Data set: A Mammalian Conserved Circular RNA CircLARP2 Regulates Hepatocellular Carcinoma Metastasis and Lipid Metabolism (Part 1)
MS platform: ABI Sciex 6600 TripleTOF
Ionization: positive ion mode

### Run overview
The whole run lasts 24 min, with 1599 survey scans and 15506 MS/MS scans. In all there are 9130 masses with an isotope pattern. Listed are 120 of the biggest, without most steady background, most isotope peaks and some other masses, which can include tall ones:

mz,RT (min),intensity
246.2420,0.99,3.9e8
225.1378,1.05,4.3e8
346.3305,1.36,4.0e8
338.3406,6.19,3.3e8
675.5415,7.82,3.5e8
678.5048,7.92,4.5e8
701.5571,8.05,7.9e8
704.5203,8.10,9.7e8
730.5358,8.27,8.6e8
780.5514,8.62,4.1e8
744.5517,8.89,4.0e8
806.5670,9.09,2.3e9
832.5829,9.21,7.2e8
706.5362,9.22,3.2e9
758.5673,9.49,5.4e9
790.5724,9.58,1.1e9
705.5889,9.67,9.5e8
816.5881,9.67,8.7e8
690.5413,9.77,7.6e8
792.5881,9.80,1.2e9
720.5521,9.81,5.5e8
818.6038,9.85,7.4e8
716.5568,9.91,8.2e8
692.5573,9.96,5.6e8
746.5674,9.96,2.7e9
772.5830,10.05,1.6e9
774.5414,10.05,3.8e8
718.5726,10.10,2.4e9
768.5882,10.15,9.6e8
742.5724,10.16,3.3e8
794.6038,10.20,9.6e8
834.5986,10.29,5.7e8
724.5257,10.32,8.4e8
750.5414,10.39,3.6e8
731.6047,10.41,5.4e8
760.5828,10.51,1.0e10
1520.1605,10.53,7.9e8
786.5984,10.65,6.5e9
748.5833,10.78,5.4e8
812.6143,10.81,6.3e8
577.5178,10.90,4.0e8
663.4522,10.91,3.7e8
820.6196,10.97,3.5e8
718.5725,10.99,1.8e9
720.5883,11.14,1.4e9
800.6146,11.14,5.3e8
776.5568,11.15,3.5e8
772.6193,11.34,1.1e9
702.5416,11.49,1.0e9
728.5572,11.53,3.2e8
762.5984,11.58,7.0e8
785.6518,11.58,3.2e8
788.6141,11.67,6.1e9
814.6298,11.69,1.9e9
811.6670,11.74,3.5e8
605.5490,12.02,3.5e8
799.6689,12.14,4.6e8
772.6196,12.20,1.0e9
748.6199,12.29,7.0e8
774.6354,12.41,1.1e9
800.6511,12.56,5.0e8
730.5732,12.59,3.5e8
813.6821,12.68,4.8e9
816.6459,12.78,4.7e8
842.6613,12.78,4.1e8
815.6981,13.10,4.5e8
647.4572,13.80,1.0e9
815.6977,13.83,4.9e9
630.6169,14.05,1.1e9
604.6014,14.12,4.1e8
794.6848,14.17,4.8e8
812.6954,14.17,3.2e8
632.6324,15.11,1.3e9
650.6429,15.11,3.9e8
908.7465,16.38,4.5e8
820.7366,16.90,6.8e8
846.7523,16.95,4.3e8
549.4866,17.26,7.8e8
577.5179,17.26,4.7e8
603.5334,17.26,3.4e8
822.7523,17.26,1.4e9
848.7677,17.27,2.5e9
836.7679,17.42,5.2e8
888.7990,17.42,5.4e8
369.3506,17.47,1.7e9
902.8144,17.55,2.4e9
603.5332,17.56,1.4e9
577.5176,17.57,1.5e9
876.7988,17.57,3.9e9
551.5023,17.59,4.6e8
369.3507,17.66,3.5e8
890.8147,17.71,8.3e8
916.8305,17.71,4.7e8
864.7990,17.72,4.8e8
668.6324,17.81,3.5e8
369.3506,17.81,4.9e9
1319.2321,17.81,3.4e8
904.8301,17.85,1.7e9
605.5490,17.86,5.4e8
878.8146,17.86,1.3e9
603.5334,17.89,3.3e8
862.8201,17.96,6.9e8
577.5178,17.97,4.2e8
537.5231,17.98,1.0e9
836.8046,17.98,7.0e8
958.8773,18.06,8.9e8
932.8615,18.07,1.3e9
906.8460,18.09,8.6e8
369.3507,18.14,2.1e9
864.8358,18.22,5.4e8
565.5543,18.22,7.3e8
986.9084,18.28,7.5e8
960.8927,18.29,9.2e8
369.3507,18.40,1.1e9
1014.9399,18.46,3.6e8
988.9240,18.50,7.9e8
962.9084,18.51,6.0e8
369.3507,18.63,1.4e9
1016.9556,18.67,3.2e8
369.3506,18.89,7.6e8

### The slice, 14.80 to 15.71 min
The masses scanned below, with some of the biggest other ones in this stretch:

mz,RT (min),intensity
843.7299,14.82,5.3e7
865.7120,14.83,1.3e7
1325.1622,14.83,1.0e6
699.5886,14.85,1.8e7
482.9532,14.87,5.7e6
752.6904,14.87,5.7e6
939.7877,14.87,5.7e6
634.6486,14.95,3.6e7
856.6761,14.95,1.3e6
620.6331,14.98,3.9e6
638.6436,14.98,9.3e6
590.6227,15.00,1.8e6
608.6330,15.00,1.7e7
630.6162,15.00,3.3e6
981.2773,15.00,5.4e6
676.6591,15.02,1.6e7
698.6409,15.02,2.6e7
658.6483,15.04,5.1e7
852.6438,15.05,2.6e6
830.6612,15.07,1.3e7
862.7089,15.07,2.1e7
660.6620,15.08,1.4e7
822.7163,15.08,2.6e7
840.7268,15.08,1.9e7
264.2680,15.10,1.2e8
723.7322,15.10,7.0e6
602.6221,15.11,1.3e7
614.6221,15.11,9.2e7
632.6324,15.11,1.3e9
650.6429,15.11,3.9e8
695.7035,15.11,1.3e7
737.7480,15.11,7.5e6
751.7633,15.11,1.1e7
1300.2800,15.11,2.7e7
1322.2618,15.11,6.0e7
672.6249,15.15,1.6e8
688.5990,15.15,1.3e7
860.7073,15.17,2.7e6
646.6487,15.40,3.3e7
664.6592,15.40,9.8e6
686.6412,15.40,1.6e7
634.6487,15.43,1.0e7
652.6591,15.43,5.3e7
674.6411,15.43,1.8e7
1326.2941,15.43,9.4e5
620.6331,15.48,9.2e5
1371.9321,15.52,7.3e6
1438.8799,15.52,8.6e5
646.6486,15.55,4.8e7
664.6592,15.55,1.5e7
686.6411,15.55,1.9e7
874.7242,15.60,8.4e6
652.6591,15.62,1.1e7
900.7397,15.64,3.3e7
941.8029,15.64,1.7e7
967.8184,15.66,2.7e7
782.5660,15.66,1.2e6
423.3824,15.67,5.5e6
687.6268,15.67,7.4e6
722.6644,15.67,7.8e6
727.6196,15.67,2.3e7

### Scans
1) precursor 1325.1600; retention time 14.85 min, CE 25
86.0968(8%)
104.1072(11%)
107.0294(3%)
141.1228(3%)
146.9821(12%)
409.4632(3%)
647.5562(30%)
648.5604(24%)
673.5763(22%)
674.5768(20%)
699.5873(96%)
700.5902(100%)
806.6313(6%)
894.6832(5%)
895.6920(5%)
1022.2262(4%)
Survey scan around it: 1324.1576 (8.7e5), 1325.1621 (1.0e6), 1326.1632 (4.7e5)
By mass alone: 104.1072 C5H14NO+, 86.0968 C5H12N+.

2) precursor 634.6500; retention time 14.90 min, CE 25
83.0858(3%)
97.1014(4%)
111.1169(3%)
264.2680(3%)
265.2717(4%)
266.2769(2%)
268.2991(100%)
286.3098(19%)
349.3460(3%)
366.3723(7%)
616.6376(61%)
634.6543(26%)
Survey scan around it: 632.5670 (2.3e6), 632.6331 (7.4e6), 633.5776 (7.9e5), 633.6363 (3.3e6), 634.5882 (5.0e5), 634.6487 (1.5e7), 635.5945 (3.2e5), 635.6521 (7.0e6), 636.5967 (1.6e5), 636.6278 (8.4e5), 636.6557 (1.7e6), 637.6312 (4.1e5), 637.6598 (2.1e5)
Fragment formulas: 616.6376 C42H82NO+, 268.2991 C18H38N+. Ion C42H84NO2+, likely [M+H]+ of C42H83NO2; structure open. (p = 0.99)

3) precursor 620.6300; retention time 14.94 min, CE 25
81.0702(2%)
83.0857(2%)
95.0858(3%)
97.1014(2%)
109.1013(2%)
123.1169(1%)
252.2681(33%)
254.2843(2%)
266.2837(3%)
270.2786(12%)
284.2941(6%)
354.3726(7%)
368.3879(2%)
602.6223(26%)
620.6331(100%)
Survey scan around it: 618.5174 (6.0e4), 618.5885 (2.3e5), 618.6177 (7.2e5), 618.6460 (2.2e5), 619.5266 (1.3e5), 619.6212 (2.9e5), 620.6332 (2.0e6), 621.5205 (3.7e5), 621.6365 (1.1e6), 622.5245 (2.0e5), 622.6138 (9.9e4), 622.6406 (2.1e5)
Ion C41H82NO2+, likely [M+H-H2O]+ of C41H83NO3; structure open. (p = 0.99) Likely class: Sphingolipids.

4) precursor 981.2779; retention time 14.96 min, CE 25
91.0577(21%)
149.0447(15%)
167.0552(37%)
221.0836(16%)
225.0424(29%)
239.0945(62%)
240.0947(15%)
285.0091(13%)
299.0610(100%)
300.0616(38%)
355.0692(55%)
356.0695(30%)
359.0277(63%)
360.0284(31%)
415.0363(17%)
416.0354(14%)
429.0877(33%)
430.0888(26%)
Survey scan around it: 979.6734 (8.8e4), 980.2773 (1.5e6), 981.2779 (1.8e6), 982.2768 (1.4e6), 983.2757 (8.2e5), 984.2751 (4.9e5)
Likely siloxane background ion. (p = 0.95)

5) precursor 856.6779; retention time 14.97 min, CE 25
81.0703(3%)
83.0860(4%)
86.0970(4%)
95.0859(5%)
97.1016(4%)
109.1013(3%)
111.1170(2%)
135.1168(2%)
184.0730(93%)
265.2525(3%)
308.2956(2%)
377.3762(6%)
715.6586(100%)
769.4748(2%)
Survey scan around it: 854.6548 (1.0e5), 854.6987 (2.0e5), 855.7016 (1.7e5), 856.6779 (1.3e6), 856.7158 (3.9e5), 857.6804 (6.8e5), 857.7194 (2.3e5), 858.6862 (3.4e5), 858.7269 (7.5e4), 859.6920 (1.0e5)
Ion formula C49H95NO8P+; adduct and structure open. (p = 0.99) Likely class: Glycerophospholipids.

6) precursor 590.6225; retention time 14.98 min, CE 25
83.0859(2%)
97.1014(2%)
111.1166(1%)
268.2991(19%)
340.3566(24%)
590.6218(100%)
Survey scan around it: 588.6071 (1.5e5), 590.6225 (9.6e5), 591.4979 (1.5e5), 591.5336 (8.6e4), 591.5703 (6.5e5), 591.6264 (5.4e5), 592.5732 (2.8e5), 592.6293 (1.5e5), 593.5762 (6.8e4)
Assigned product ions: 340.3566 C22H46NO+, 268.2991 C18H38N+, 97.1014 C7H13+, 83.0859 C6H11+. Likely N-[(Z)-octadec-9-enyl]docosanamide, CCCCCCCCC=CCCCCCCCCNC(=O)CCCCCCCCCCCCCCCCCCCCC or a close isomer (C40H79NO, [M+H]+). (p = 0.71)

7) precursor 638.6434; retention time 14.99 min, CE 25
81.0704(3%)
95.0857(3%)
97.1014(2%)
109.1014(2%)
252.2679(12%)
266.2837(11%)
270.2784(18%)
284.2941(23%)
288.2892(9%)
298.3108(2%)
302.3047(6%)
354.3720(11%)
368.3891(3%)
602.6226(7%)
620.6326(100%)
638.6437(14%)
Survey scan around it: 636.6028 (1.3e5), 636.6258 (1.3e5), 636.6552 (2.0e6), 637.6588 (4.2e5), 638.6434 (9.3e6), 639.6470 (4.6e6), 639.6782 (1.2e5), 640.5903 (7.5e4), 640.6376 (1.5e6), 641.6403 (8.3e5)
Elutes with scan 3, and together they fit one molecule, C41H83NO3, as [M+H-H2O]+ there and [M+H]+ here. Assigned ions: 620.6326 C41H82NO2+, 284.2941 C18H38NO+. Probably Cer 41:0;O2, C41H83NO3, as [M+H]+. (p = 0.81)

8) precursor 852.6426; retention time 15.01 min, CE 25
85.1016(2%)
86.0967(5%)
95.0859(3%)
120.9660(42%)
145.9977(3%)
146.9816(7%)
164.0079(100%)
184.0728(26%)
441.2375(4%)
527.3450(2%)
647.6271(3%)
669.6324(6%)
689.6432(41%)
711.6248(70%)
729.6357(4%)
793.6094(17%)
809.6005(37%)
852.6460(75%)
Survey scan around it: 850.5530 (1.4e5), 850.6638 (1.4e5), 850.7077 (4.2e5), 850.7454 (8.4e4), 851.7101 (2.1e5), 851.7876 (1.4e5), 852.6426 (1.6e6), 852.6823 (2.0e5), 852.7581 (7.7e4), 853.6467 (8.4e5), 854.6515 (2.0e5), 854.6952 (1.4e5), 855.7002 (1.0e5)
Fragment formulas: 711.6248 C45H84NaO4+, 164.0079 C2H8NNaO4P+. Ion formula C47H92NNaO8P+; adduct and structure open. (p = 0.93)

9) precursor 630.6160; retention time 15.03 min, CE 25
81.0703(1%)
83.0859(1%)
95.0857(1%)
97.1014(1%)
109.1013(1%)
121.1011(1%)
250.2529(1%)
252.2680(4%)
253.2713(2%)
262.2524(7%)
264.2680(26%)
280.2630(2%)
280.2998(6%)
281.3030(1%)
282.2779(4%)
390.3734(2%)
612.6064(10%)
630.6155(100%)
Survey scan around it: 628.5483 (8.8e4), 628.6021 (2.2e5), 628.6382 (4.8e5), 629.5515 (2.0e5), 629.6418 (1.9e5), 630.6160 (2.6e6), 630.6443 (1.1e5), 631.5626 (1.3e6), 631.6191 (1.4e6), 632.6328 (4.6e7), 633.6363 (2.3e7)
Assigned product ions: 612.6064 C42H78NO+, 280.2998 C19H38N+, 280.2630 C18H34NO+, 264.2680 C18H34N+, 262.2524 C18H32N+, 252.2680 C17H34N+. Ion C42H80NO2+, likely [M+H-H2O]+ of C42H81NO3; structure open. (p = 0.98) Likely class: Sphingolipids.

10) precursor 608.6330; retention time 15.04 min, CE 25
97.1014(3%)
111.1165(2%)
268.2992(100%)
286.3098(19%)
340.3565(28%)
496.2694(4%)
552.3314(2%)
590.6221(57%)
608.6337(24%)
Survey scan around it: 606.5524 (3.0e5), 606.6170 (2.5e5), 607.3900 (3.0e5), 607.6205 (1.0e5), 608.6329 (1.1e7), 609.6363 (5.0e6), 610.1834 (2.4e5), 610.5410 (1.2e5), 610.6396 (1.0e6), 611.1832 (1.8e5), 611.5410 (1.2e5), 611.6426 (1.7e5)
Assigned ions: 590.6221 C40H80NO+, 268.2992 C18H38N+. Ion C40H82NO2+, likely [M+H]+ of C40H81NO2; structure open. (p = 1.00) Likely class: Fatty Acyls.

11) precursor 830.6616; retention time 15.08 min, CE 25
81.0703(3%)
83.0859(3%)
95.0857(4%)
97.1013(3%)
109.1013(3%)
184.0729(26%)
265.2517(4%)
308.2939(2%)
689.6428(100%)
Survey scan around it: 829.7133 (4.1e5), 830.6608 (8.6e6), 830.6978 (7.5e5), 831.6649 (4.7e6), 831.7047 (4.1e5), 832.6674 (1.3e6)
Peaks explained: 689.6428 C45H85O4+, 184.0729 C5H15NO4P+, 95.0857 C7H11+. Ion formula C47H93NO8P+; adduct and structure open. (p = 0.99) Likely class: Glycerophospholipids.

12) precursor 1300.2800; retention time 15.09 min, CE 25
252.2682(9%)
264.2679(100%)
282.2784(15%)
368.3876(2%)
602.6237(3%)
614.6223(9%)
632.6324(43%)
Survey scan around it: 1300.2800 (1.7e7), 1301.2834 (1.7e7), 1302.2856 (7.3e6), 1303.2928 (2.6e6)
Fragments: 282.2784 C18H36NO+, 264.2679 C18H34N+, 252.2682 C17H34N+. Ion formula C84H167N2O6+; adduct and structure open. (p = 0.96) Likely class: Sphingolipids.

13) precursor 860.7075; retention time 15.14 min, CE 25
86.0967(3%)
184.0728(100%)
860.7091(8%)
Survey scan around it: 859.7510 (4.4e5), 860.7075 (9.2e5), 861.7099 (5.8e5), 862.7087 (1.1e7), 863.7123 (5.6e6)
Ion formula C49H99NO8P+; adduct and structure open. (p = 1.00) Likely class: Glycerophospholipids.

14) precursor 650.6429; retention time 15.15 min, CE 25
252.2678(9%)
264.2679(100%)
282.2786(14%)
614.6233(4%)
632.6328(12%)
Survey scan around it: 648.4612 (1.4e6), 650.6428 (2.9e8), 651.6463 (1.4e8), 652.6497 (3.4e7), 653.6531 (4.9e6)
Lipid: Cer 18:1;O2/24:0 (C42H83NO3, [M+H]+).

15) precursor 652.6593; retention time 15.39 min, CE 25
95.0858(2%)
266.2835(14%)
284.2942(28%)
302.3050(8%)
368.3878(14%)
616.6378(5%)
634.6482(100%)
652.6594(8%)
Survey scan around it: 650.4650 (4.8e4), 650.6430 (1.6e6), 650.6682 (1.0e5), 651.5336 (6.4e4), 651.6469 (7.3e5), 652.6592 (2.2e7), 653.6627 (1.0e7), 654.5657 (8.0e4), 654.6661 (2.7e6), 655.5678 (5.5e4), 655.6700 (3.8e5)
The precursor loses H2O (water) to 634.6482. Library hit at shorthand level: Cer 42:0;O2 | C42H85NO3 | [M+H]+. Only the total of carbons and double bonds is known.

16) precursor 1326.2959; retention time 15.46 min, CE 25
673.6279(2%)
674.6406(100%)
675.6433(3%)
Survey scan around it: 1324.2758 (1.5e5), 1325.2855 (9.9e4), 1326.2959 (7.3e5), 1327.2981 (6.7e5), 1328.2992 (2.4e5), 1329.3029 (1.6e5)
Comes out with scan 15, and together they fit one molecule, C42H85NO3, as [M+H]+ there and [2M+Na]+ here. The ion is then C84H170N2NaO6+.

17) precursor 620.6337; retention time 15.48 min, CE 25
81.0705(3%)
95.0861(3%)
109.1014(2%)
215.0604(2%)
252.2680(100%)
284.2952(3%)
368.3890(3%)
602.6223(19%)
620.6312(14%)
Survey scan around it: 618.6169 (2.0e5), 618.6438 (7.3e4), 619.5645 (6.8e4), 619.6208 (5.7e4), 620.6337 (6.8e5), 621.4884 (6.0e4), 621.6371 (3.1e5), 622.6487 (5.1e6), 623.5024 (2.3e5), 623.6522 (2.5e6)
Fragments: 602.6223 C41H80NO+, 252.2680 C17H34N+. Ion formula C41H82NO2+; adduct and structure open. (p = 1.00) Likely class: Sphingolipids.

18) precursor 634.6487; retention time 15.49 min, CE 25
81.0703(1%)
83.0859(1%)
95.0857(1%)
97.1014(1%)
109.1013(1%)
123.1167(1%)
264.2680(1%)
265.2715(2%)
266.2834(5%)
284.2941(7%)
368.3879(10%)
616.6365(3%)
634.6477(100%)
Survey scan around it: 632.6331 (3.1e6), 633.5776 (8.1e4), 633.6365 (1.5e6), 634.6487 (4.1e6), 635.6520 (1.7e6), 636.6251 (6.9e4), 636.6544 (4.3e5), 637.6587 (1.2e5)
Comes out with scan 15, and the two masses fit one molecule, C42H85NO3, as [M+H]+ there and [M+H-H2O]+ here. The ion is then C42H84NO2+.

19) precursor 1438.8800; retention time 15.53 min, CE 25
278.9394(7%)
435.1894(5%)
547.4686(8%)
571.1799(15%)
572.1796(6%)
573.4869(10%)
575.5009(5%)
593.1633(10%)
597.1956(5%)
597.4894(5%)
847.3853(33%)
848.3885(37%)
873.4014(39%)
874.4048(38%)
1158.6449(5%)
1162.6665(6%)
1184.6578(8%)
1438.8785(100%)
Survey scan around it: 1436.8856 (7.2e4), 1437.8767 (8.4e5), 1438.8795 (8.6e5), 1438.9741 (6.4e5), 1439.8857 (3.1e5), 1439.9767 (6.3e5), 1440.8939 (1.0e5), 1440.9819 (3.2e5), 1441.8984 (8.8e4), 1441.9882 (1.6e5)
Not annotated.

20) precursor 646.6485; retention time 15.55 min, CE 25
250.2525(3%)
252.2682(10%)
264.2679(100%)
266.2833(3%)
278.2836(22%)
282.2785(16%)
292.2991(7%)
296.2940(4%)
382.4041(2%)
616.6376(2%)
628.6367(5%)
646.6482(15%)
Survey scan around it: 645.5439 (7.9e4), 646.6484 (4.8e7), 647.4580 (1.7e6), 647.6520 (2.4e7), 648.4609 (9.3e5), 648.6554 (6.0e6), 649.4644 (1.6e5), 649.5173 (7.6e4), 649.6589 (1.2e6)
Peaks explained: 282.2785 C18H36NO+, 278.2836 C19H36N+, 264.2679 C18H34N+, 252.2682 C17H34N+. Ion formula C43H84NO2+; adduct and structure open. (p = 0.99) Likely class: Sphingolipids.

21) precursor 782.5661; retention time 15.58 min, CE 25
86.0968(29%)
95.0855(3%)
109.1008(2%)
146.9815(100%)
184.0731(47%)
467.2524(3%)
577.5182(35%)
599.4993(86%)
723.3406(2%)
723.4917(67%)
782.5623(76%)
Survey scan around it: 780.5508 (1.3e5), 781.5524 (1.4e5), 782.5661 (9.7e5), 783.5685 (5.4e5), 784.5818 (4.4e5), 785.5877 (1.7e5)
Assigned ions: 723.4917 C39H73NaO8P+, 146.9815 C2H5NaO4P+, 86.0968 C5H12N+. C42H82NO8P, seen as [M+Na]+: PC 34:1. Sum composition; the individual chains are not resolved. (phosphatidylcholine)

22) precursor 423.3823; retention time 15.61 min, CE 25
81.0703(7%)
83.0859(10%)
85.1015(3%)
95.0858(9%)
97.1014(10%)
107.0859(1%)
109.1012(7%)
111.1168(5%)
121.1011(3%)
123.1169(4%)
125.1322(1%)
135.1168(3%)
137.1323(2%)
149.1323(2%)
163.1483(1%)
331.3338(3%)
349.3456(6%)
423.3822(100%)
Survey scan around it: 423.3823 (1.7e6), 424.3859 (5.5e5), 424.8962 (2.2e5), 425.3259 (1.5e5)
Assigned product ions: 97.1014 C7H13+, 95.0858 C7H11+, 83.0859 C6H11+, 81.0703 C6H9+. Ion formula C27H51O3+; adduct and structure open. (p = 1.00) Likely class: Glycerolipids.

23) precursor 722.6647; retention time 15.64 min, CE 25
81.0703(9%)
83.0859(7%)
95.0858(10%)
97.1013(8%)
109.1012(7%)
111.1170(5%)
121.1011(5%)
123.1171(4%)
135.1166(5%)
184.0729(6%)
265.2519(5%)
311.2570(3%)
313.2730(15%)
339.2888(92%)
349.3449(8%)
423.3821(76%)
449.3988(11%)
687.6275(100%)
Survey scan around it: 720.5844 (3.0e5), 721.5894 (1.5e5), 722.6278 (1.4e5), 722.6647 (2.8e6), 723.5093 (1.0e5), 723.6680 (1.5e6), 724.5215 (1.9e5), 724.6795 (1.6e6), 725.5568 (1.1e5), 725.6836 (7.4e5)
Assigned ions: 687.6275 C45H83O4+, 449.3988 C29H53O3+, 339.2888 C21H39O3+, 313.2730 C19H37O3+. DG 18:1_24:1, C45H84O5, [M+NH4]+; diacylglycerol by its class-specific fragments. Chain lengths come from the fragments; sn-positions and double-bond positions are open.

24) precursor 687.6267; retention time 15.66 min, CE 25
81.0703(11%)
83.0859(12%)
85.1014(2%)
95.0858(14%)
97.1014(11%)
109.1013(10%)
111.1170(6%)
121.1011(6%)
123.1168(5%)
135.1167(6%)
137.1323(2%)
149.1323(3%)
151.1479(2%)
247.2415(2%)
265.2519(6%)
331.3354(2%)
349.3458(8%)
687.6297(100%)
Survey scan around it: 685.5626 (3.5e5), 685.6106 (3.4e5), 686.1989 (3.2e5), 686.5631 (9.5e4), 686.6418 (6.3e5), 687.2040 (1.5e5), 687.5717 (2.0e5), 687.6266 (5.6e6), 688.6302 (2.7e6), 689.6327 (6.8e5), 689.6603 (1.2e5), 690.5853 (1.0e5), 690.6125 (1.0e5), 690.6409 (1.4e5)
Comes out with scan 23, and together they fit one molecule, C45H84O5, as [M+NH4]+ there and [M+H-H2O]+ here. So this ion is probably C45H83O4+.

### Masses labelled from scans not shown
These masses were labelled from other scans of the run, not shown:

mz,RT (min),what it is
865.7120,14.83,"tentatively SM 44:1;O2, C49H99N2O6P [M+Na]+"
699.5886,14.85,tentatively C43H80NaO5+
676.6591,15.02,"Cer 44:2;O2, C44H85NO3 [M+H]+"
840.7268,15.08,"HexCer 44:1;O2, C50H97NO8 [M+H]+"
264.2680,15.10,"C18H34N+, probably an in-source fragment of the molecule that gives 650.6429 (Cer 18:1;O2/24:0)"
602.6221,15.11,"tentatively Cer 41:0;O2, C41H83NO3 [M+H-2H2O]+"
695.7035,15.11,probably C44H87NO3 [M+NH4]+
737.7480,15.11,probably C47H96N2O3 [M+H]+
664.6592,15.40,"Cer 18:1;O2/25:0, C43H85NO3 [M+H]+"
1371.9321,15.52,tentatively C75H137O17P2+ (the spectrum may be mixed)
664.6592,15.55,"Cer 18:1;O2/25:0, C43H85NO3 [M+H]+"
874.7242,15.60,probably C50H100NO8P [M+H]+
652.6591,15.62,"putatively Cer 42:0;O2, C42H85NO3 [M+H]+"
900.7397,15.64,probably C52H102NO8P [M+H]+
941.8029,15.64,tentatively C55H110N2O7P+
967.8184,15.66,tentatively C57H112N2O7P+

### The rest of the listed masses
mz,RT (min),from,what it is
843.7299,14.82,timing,probably [M+H]+ of the molecule that gives 865.7120 (tentatively SM 44:1;O2)
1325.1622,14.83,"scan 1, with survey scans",probably an isotope peak of 1324.1573
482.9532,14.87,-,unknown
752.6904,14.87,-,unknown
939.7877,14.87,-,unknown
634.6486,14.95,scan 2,probably C42H83NO2 [M+H]+
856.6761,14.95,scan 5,C49H95NO8P+
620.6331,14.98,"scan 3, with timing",probably [M+H-H2O]+ of the molecule that gives 638.6436 (likely Cer 41:0;O2)
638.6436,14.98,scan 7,"likely Cer 41:0;O2, C41H83NO3 [M+H]+"
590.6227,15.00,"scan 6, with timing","likely N-[(Z)-octadec-9-enyl]docosanamide or an isomer, C40H79NO [M+H]+, though it may just be [M+H-H2O]+ of the molecule that gives 608.6330 (C40H81NO2)"
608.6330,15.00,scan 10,probably C40H81NO2 [M+H]+
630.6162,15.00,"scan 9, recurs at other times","probably C42H81NO3 [M+H-H2O]+ (perhaps background, or a peak's tail)"
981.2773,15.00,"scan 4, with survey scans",probably an isotope peak of 980.2768
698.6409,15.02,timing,probably [M+Na]+ of the molecule that gives 676.6591 (Cer 44:2;O2)
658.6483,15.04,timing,probably [M+H-H2O]+ of the molecule that gives 676.6591 (Cer 44:2;O2)
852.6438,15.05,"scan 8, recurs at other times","C47H92NNaO8P+ (perhaps background, or a peak's tail)"
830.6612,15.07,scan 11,C47H93NO8P+
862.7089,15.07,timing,probably [M+Na]+ of the molecule that gives 840.7268 (HexCer 44:1;O2)
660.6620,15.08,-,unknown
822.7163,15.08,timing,probably [M+H-H2O]+ of the molecule that gives 840.7268 (HexCer 44:1;O2)
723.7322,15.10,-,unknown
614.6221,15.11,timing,probably [M+H-2H2O]+ of the molecule that gives 650.6429 (Cer 18:1;O2/24:0)
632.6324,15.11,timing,probably [M+H-H2O]+ of the molecule that gives 650.6429 (Cer 18:1;O2/24:0)
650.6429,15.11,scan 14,"Cer 18:1;O2/24:0, C42H83NO3 [M+H]+"
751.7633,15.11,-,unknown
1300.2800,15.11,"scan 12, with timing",probably [2M+H]+ of the molecule that gives 650.6429 (Cer 18:1;O2/24:0)
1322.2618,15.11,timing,probably [2M+Na]+ of the molecule that gives 650.6429 (Cer 18:1;O2/24:0)
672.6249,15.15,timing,probably [M+Na]+ of the molecule that gives 650.6429 (Cer 18:1;O2/24:0)
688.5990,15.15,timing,probably [M+K]+ of the molecule that gives 650.6429 (Cer 18:1;O2/24:0)
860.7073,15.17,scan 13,C49H99NO8P+
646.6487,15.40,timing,probably [M+H-H2O]+ of the molecule that gives 664.6592 (Cer 18:1;O2/25:0)
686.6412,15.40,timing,probably [M+Na]+ of the molecule that gives 664.6592 (Cer 18:1;O2/25:0)
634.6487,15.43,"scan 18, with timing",probably [M+H-H2O]+ of the molecule that gives 652.6591 (putatively Cer 42:0;O2)
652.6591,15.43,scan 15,"putatively Cer 42:0;O2, C42H85NO3 [M+H]+"
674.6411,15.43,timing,probably [M+Na]+ of the molecule that gives 652.6591 (putatively Cer 42:0;O2)
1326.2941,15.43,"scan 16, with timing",probably [2M+Na]+ of the molecule that gives 652.6591 (putatively Cer 42:0;O2)
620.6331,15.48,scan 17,C41H82NO2+
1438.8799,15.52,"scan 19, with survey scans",probably an isotope peak of 1437.8790
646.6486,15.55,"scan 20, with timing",probably [M+H-H2O]+ of the molecule that gives 664.6592 (Cer 18:1;O2/25:0)
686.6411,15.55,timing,probably [M+Na]+ of the molecule that gives 664.6592 (Cer 18:1;O2/25:0)
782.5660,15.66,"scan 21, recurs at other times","putatively PC 34:1, C42H82NO8P [M+Na]+ (perhaps background, or a peak's tail)"
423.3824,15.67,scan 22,C27H51O3+
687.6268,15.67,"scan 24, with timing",probably [M+H-H2O]+ of the molecule that gives 722.6644 (DG 18:1_24:1)
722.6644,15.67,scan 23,"DG 18:1_24:1, C45H84O5 [M+NH4]+"
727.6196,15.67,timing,probably [M+Na]+ of the molecule that gives 722.6644 (DG 18:1_24:1)

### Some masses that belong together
- At 14.83 min, 2 masses probably come from one molecule, tentatively SM 44:1;O2 (C49H99N2O6P): 865.7120 [M+Na]+ and 843.7299 [M+H]+.
- At 14.98 min, 2 masses probably come from one molecule, likely Cer 41:0;O2 (C41H83NO3): 638.6436 [M+H]+ and 620.6331 [M+H-H2O]+.
- At 15.02 min, 3 masses probably come from one molecule, Cer 44:2;O2 (C44H85NO3): 676.6591 [M+H]+, 698.6409 [M+Na]+ and 658.6483 [M+H-H2O]+.
- At 15.08 min, 3 masses probably come from one molecule, HexCer 44:1;O2 (C50H97NO8): 840.7268 [M+H]+, 862.7089 [M+Na]+ and 822.7163 [M+H-H2O]+.
- At 15.11 min, 8 masses probably come from one molecule, Cer 18:1;O2/24:0 (C42H83NO3): 650.6429 [M+H]+, 672.6249 [M+Na]+, 688.5990 [M+K]+, 632.6324 [M+H-H2O]+, 614.6221 [M+H-2H2O]+, 1300.2800 [2M+H]+, 1322.2618 [2M+Na]+ and 264.2680 fragment.
- At 15.40 min, 3 masses probably come from one molecule, Cer 18:1;O2/25:0 (C43H85NO3): 664.6592 [M+H]+, 686.6412 [M+Na]+ and 646.6487 [M+H-H2O]+.
- At 15.43 min, 4 masses probably come from one molecule, putatively Cer 42:0;O2 (C42H85NO3): 652.6591 [M+H]+, 674.6411 [M+Na]+, 634.6487 [M+H-H2O]+ and 1326.2941 [2M+Na]+.
- At 15.55 min, 3 masses probably come from one molecule, Cer 18:1;O2/25:0 (C43H85NO3): 664.6592 [M+H]+, 686.6411 [M+Na]+ and 646.6486 [M+H-H2O]+.
- At 15.67 min, 3 masses probably come from one molecule, DG 18:1_24:1 (C45H84O5): 722.6644 [M+NH4]+, 727.6196 [M+Na]+ and 687.6268 [M+H-H2O]+.